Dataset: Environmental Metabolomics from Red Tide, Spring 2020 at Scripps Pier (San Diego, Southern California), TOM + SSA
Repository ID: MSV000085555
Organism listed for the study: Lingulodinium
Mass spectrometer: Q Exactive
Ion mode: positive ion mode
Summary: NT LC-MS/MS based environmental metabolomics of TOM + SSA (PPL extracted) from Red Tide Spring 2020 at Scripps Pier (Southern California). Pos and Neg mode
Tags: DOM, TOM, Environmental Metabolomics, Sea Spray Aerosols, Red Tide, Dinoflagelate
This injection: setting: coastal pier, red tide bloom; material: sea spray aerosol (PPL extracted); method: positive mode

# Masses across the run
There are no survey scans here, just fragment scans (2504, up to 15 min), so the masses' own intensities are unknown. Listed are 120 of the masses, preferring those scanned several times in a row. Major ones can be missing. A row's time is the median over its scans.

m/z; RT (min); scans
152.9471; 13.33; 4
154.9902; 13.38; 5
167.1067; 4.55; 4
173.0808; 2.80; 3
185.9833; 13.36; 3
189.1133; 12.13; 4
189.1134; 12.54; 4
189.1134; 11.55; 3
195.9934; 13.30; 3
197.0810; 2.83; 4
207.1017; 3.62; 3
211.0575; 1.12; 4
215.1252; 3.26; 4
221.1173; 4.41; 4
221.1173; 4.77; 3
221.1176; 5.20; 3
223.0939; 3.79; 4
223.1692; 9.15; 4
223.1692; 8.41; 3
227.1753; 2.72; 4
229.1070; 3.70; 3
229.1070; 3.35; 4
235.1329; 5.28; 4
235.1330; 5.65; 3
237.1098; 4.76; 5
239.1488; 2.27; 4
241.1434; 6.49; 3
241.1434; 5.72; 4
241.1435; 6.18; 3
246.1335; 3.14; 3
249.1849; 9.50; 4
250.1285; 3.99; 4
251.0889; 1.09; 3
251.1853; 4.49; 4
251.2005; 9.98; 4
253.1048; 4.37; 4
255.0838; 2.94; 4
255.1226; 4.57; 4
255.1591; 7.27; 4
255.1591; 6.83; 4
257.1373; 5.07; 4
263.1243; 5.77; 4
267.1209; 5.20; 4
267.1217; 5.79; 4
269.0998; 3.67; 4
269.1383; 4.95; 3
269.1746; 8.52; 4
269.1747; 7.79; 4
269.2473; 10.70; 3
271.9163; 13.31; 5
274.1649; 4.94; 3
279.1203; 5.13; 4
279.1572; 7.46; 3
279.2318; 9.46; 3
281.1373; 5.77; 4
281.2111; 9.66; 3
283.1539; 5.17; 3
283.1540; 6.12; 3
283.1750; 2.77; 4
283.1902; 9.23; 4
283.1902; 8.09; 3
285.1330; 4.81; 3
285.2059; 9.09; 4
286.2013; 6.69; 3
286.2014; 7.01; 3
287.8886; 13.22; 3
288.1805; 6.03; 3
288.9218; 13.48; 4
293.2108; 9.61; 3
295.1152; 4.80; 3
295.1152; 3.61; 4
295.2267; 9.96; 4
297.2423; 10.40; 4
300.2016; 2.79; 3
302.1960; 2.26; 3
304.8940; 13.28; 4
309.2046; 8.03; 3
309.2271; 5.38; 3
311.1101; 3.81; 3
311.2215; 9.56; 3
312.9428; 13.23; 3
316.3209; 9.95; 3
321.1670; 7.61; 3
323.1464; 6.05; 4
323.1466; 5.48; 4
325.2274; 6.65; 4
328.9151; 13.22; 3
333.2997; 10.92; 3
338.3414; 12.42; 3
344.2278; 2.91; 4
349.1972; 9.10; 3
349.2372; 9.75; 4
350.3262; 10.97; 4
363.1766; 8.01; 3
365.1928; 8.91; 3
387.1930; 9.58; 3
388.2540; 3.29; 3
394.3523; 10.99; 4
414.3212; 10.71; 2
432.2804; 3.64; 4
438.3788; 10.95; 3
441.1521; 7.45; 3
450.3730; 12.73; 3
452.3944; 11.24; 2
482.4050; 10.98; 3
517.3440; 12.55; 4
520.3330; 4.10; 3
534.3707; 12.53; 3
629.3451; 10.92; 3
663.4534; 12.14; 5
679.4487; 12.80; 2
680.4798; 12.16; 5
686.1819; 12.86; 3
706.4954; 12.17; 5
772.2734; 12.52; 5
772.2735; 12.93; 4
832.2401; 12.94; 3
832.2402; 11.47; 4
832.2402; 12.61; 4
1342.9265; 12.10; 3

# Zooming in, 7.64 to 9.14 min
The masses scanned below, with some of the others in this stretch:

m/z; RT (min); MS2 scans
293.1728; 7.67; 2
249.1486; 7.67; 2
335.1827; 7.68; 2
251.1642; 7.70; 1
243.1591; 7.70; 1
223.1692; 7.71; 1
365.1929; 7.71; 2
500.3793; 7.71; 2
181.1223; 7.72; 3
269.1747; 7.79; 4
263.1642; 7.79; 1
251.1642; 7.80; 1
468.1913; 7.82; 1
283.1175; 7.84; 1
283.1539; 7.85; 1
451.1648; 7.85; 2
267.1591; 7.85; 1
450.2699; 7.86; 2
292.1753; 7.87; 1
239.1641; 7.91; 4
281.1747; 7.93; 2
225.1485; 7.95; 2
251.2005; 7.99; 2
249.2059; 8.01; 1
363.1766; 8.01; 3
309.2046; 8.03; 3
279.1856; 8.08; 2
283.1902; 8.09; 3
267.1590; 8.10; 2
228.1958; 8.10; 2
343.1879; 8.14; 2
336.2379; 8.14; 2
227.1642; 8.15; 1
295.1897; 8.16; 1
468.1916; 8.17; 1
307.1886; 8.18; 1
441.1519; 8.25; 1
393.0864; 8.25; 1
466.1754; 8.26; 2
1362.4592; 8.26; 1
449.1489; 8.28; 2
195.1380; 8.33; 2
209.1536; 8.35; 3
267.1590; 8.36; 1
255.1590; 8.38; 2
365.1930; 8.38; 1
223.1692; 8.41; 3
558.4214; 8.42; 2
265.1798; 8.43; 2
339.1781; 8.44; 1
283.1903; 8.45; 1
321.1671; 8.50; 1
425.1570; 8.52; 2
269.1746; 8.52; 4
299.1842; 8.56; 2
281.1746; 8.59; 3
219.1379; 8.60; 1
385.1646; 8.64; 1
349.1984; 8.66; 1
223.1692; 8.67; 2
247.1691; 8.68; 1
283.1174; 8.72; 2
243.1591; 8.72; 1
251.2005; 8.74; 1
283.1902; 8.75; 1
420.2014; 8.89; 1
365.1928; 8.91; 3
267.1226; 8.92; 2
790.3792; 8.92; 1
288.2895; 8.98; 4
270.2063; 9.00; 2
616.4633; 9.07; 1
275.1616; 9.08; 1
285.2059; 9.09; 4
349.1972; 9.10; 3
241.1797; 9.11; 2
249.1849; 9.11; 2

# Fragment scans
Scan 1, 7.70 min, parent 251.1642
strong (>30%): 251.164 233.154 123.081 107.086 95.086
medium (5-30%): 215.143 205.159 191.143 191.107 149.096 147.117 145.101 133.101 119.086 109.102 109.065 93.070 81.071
Ion formula C15H23O3+; adduct and structure open. Confidence 1.00.

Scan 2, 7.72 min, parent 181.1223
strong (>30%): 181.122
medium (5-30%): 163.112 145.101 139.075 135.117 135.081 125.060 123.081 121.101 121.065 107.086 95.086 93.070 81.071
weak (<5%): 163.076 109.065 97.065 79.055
Fragments: 163.112 C11H15O+, 145.101 C11H13+, 135.117 C10H15+, 107.086 C8H11+, 95.086 C7H11+, 93.070 C7H9+. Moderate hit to Dihydroactinidiolide, CC1(C)CCCC2(C)OC(=O)C=C12; C11H16O2 as [M+H]+. The formula is firmer than the structure.

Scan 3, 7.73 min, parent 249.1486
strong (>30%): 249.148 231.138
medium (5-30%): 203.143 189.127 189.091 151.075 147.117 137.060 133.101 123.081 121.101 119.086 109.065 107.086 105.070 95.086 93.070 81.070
Ion formula C15H21O3+; adduct and structure open. Confidence 1.00.

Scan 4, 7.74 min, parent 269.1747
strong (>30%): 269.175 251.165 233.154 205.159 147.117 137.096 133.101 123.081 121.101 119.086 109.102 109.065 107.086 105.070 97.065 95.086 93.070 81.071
Ion formula C15H25O4+; adduct and structure open. Confidence 0.99.

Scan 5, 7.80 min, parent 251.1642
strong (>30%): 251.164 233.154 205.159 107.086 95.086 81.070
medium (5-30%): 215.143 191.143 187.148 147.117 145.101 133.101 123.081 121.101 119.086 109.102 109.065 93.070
Ion formula C15H23O3+; adduct and structure open. Confidence 1.00.

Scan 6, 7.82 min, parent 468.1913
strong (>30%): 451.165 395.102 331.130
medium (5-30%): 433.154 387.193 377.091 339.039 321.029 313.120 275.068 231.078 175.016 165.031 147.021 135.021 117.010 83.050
Fragment formulas: 451.165 C24H29NaO5P+, 395.102 C20H21NaO5P+, 339.039 C16H13NaO5P+, 83.050 C5H7O+. Level 4: C24H32NO5P | [M+Na]+.

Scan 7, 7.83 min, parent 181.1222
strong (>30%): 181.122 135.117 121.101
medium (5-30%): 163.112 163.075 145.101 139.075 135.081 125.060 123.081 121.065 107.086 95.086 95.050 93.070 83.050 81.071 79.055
The precursor loses H2O (water) to 163.112, CH2O2 (formic acid (or H2O + CO)) to 135.117. Formula C11H16O2, ion [M+H]+. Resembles Dihydroactinidiolide (CC1(C)CCCC2(C)OC(=O)C=C12) but not peak for peak; possibly an isomer.

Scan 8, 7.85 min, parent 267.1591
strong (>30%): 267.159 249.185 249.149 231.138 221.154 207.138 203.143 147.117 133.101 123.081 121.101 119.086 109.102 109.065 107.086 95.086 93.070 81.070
Assigned ions: 249.149 C15H21O3+, 95.086 C7H11+. Ion formula C15H23O4+; adduct and structure open. Confidence 1.00.

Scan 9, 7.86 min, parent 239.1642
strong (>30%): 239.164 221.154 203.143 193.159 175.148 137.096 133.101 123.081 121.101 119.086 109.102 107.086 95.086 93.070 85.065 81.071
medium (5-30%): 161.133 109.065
Peaks explained: 221.154 C14H21O2+, 175.148 C13H19+. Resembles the [M+H-H2O]+ spectrum of 5-hydroxyculmorin (CC1(C)C(O)CCC2(C)C3C(O)CC2(C)C(O)C31, m/z 237.1849); the precursor differs by +O -CH2. 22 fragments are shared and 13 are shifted. That gives C14H23O3+. The link is tentative.

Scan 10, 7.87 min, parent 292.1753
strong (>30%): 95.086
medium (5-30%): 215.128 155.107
Ion formula C13H26NO6+; adduct and structure open. Confidence 1.00.

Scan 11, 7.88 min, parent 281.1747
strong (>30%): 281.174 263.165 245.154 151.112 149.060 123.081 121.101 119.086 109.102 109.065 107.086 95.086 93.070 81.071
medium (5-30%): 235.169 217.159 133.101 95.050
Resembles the [M+H]+ spectrum of Isopetasol (CC(C)=C1CC2(C)C(=CC1=O)CCC(O)C2C, m/z 235.1693); the precursor differs by +CH2O2. (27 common, 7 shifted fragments) That gives C16H24O4 ([M+H]+). Treat the relationship as a lead only.

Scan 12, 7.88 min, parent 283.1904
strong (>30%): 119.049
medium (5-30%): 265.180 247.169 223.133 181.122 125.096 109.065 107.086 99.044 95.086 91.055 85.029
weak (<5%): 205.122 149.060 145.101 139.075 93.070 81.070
C16H27O4+; most likely C16H26O4 as [M+H]+. No structure assigned. Confidence 0.78.

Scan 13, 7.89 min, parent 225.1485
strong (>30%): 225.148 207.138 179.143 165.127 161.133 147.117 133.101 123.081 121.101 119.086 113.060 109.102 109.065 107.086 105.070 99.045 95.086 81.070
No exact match. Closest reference: Walleminone, C=C1CC(O)C(O)C(C)C(=O)CC2C1CC2(C)C ([M+H]+ 253.1798), shifted by -28.0313 (-C2H4). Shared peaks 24, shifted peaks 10. That gives C13H20O3 ([M+H]+). The formula is firmer than the structure.

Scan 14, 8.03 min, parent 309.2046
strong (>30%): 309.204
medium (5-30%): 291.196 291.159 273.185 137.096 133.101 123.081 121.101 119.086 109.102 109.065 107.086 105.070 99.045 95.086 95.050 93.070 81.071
Losses from the precursor: H2O to 291.196, 2 H2O to 273.185. Small ions: 109.102 C8H13+, 109.065 C7H9O+, 107.086 C8H11+, 95.086 C7H11+, 81.071 C6H9+.

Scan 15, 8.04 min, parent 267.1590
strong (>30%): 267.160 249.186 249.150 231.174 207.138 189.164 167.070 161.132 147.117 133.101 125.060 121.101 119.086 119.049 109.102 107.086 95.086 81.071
Losses from the precursor: H2O to 249.150, C2H4O2 to 207.138. Fragments: 249.150 C15H21O3+, 167.070 C9H11O3+. Ion formula C15H23O4+; adduct and structure open. Confidence 1.00.

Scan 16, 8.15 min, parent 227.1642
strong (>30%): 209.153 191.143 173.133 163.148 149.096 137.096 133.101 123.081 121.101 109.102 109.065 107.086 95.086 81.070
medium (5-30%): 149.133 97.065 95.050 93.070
C13H23O3+; most likely C13H22O3 as [M+H]+. No structure assigned. Confidence 0.94.

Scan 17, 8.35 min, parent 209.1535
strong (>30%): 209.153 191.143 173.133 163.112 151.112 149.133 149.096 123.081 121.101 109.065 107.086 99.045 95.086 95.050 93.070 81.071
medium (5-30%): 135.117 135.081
Ion formula C13H21O2+; adduct and structure open. Confidence 1.00.

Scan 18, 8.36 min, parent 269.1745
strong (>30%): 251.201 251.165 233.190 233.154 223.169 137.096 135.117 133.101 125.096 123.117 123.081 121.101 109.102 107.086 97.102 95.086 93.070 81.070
Ion formula C15H25O4+; adduct and structure open. Confidence 0.98.

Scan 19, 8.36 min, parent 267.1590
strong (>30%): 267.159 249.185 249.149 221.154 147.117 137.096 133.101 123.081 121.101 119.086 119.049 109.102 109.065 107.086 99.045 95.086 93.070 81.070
Ion formula C15H23O4+; adduct and structure open. Confidence 1.00.
Candidates, with the chance of each:
Dihydroartemisinin, CC1CCC2C(C)C(O)OC3OC4(C)CCC1C32OO4 as [M+H-H2O]+ (0.12)
Deoxyartemisinin, CC1CCC2C(C)C(=O)OC3OC4(C)CCC1C32O4 as [M+H]+ (0.04)
other (0.84)

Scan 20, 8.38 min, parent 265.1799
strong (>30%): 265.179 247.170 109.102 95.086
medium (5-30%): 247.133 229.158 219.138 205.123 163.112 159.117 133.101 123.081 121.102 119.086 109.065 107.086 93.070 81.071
Fragments: 247.170 C16H23O2+, 109.102 C8H13+, 109.065 C7H9O+, 95.086 C7H11+. Level 3: related to the [M+H]+ ion of a known compound, CC1=C(CCC(C)CC(=O)O)C2(C)CCCC(C)(C)C2C(=O)C1, with -C4H8 (-56.0626 Da). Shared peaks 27, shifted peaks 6. That gives C16H24O3 ([M+H]+). The scaffold is a hypothesis.

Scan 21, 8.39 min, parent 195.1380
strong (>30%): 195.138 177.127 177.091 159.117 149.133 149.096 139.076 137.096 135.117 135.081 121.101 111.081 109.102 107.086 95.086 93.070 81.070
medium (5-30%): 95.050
Ion formula C12H19O2+; adduct and structure open. Confidence 1.00.

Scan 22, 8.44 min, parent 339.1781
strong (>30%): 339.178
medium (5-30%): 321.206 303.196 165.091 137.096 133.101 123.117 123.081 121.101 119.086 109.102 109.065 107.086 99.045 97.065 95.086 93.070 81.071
Ion formula C16H28NaO6+; adduct and structure open. This ion alone may not settle the call. Confidence 0.96.

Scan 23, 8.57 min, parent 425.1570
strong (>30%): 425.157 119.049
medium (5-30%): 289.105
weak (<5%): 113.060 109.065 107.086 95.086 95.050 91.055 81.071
C22H26NaO7+; most likely C22H26O7 as [M+Na]+. No structure assigned. Confidence 0.94.

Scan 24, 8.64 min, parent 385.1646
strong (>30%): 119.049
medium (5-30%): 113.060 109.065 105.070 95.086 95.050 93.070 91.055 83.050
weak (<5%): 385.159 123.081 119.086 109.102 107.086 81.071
Fragment formulas: 119.049 C8H7O+, 113.060 C6H9O2+, 95.050 C6H7O+. Ion formula C22H25O6+; adduct and structure open. Confidence 0.98.

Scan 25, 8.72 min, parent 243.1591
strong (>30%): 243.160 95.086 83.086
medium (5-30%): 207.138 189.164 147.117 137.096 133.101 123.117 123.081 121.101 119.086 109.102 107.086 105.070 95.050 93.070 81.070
Ion formula C13H23O4+; adduct and structure open. Confidence 1.00.

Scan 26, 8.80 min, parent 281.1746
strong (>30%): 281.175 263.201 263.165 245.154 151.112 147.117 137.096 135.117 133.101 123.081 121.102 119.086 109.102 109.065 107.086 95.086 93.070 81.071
Peaks explained: 263.165 C16H23O3+, 109.102 C8H13+, 107.086 C8H11+, 95.086 C7H11+. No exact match. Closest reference: Walleminone, C=C1CC(O)C(O)C(C)C(=O)CC2C1CC2(C)C ([M+H]+ 253.1798), shifted by +27.9949 (+CO). (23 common, 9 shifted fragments) Ion C16H25O4+, neutral C16H24O4. The formula is firmer than the structure.

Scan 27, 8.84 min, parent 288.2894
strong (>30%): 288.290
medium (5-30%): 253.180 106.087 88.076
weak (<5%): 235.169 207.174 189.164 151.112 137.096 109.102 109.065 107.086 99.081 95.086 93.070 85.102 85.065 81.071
Assigned ions: 109.102 C8H13+, 106.087 C4H12NO2+, 95.086 C7H11+, 88.076 C4H10NO+, 85.102 C6H13+, 81.071 C6H9+. Tentative composition C17H38NO2+. Confidence 0.87.

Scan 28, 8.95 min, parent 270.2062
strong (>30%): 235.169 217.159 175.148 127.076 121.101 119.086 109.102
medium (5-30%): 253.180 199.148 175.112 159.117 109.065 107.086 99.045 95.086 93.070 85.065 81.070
C15H28NO3+; most likely C15H24O3 as [M+NH4]+. No structure assigned. Confidence 0.98.

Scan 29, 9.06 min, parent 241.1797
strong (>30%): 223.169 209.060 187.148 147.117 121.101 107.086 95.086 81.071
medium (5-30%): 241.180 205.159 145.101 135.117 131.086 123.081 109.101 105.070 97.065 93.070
Ion formula C14H25O3+; adduct and structure open. Confidence 0.98.

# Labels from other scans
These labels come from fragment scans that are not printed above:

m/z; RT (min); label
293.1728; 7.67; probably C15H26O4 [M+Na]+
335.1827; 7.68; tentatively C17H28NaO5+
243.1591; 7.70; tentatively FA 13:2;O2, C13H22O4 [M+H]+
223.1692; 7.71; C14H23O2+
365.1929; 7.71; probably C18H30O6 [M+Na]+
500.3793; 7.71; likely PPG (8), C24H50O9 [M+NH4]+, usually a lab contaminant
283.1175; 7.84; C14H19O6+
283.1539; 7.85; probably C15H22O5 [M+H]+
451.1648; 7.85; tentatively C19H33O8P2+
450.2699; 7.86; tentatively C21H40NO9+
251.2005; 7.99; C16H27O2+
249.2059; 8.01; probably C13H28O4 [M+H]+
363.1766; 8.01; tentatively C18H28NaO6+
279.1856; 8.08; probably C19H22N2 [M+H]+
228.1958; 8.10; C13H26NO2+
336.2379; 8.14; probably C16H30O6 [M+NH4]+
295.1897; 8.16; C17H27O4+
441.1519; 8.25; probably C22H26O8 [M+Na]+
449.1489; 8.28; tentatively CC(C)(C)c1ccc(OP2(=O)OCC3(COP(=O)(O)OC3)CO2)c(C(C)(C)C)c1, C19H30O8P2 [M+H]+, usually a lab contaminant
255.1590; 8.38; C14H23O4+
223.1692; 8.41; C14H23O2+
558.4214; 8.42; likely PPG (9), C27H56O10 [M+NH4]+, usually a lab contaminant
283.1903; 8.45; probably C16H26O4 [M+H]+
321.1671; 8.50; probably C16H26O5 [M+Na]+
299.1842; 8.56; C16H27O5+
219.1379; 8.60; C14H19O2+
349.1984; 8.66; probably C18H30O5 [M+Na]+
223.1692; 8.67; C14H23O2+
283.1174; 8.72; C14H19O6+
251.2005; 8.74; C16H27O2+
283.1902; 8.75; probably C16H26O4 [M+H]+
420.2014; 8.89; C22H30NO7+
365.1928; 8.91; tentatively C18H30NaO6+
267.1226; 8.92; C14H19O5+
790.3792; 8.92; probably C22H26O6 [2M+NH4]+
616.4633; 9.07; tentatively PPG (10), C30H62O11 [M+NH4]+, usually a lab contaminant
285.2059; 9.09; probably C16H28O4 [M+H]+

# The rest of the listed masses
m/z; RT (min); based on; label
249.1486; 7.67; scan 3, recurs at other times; C15H21O3+ (perhaps background, or a peak's tail)
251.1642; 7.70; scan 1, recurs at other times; C15H23O3+ (perhaps background, or a peak's tail)
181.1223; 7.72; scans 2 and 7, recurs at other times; tentatively Dihydroactinidiolide or an isomer, C11H16O2 [M+H]+ (perhaps background, or a peak's tail)
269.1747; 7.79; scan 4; C15H25O4+
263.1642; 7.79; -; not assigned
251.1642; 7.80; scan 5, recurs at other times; C15H23O3+ (perhaps background, or a peak's tail)
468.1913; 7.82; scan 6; probably C24H32NO5P [M+Na]+
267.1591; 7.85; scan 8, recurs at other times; C15H23O4+ (perhaps background, or a peak's tail)
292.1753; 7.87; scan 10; C13H26NO6+
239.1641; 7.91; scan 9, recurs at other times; C14H23O3+ (perhaps background, or a peak's tail)
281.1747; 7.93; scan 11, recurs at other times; probably C16H24O4 [M+H]+ (perhaps background, or a peak's tail)
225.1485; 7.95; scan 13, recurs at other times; probably C13H20O3 [M+H]+ (perhaps background, or a peak's tail)
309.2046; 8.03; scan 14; not assigned
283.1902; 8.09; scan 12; probably C16H26O4 [M+H]+
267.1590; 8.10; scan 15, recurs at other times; C15H23O4+ (perhaps background, or a peak's tail)
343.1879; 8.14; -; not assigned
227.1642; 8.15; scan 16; probably C13H22O3 [M+H]+
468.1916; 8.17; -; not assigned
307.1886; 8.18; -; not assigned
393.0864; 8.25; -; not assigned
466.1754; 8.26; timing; probably [M+NH4]+ of the molecule that gives 449.1489 (C19H30O8P2), usually a lab contaminant
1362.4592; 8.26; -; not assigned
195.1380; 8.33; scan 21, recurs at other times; C12H19O2+ (perhaps background, or a peak's tail)
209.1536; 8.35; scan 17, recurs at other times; C13H21O2+ (perhaps background, or a peak's tail)
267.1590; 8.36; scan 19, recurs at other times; C15H23O4+ (perhaps background, or a peak's tail)
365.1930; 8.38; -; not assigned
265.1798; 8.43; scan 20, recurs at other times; probably C16H24O3 [M+H]+ (perhaps background, or a peak's tail)
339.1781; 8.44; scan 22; probably C16H28NaO6+
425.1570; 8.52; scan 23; probably C22H26O7 [M+Na]+
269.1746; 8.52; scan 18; C15H25O4+
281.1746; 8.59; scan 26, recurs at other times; probably C16H24O4 [M+H]+ (perhaps background, or a peak's tail)
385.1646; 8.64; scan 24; C22H25O6+
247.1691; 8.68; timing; probably [M+H-2H2O]+ of the molecule that gives 283.1902 (C16H26O4)
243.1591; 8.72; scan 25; C13H23O4+
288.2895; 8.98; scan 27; tentatively C17H38NO2+
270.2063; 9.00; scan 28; probably C15H24O3 [M+NH4]+
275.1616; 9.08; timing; probably [M+Na]+ of the molecule that gives 270.2063 (C15H24O3)
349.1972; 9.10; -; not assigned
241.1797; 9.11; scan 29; C14H25O3+
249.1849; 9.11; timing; probably [M+H-2H2O]+ of the molecule that gives 285.2059 (C16H28O4)

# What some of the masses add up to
- At 8.28 min, 2 masses probably come from one molecule, tentatively CC(C)(C)c1ccc(OP2(=O)OCC3(COP(=O)(O)OC3)CO2)c(C(C)(C)C)c1 (C19H30O8P2), usually a lab contaminant: 449.1489 [M+H]+ and 466.1754 [M+NH4]+.
- At 8.75 min, 2 masses probably come from one molecule, C16H26O4: 283.1902 [M+H]+ and 247.1691 [M+H-2H2O]+.
- At 9.00 min, 2 masses probably come from one molecule, C15H24O3: 270.2063 [M+NH4]+ and 275.1616 [M+Na]+.
- At 9.09 min, 2 masses probably come from one molecule, C16H28O4: 285.2059 [M+H]+ and 249.1849 [M+H-2H2O]+.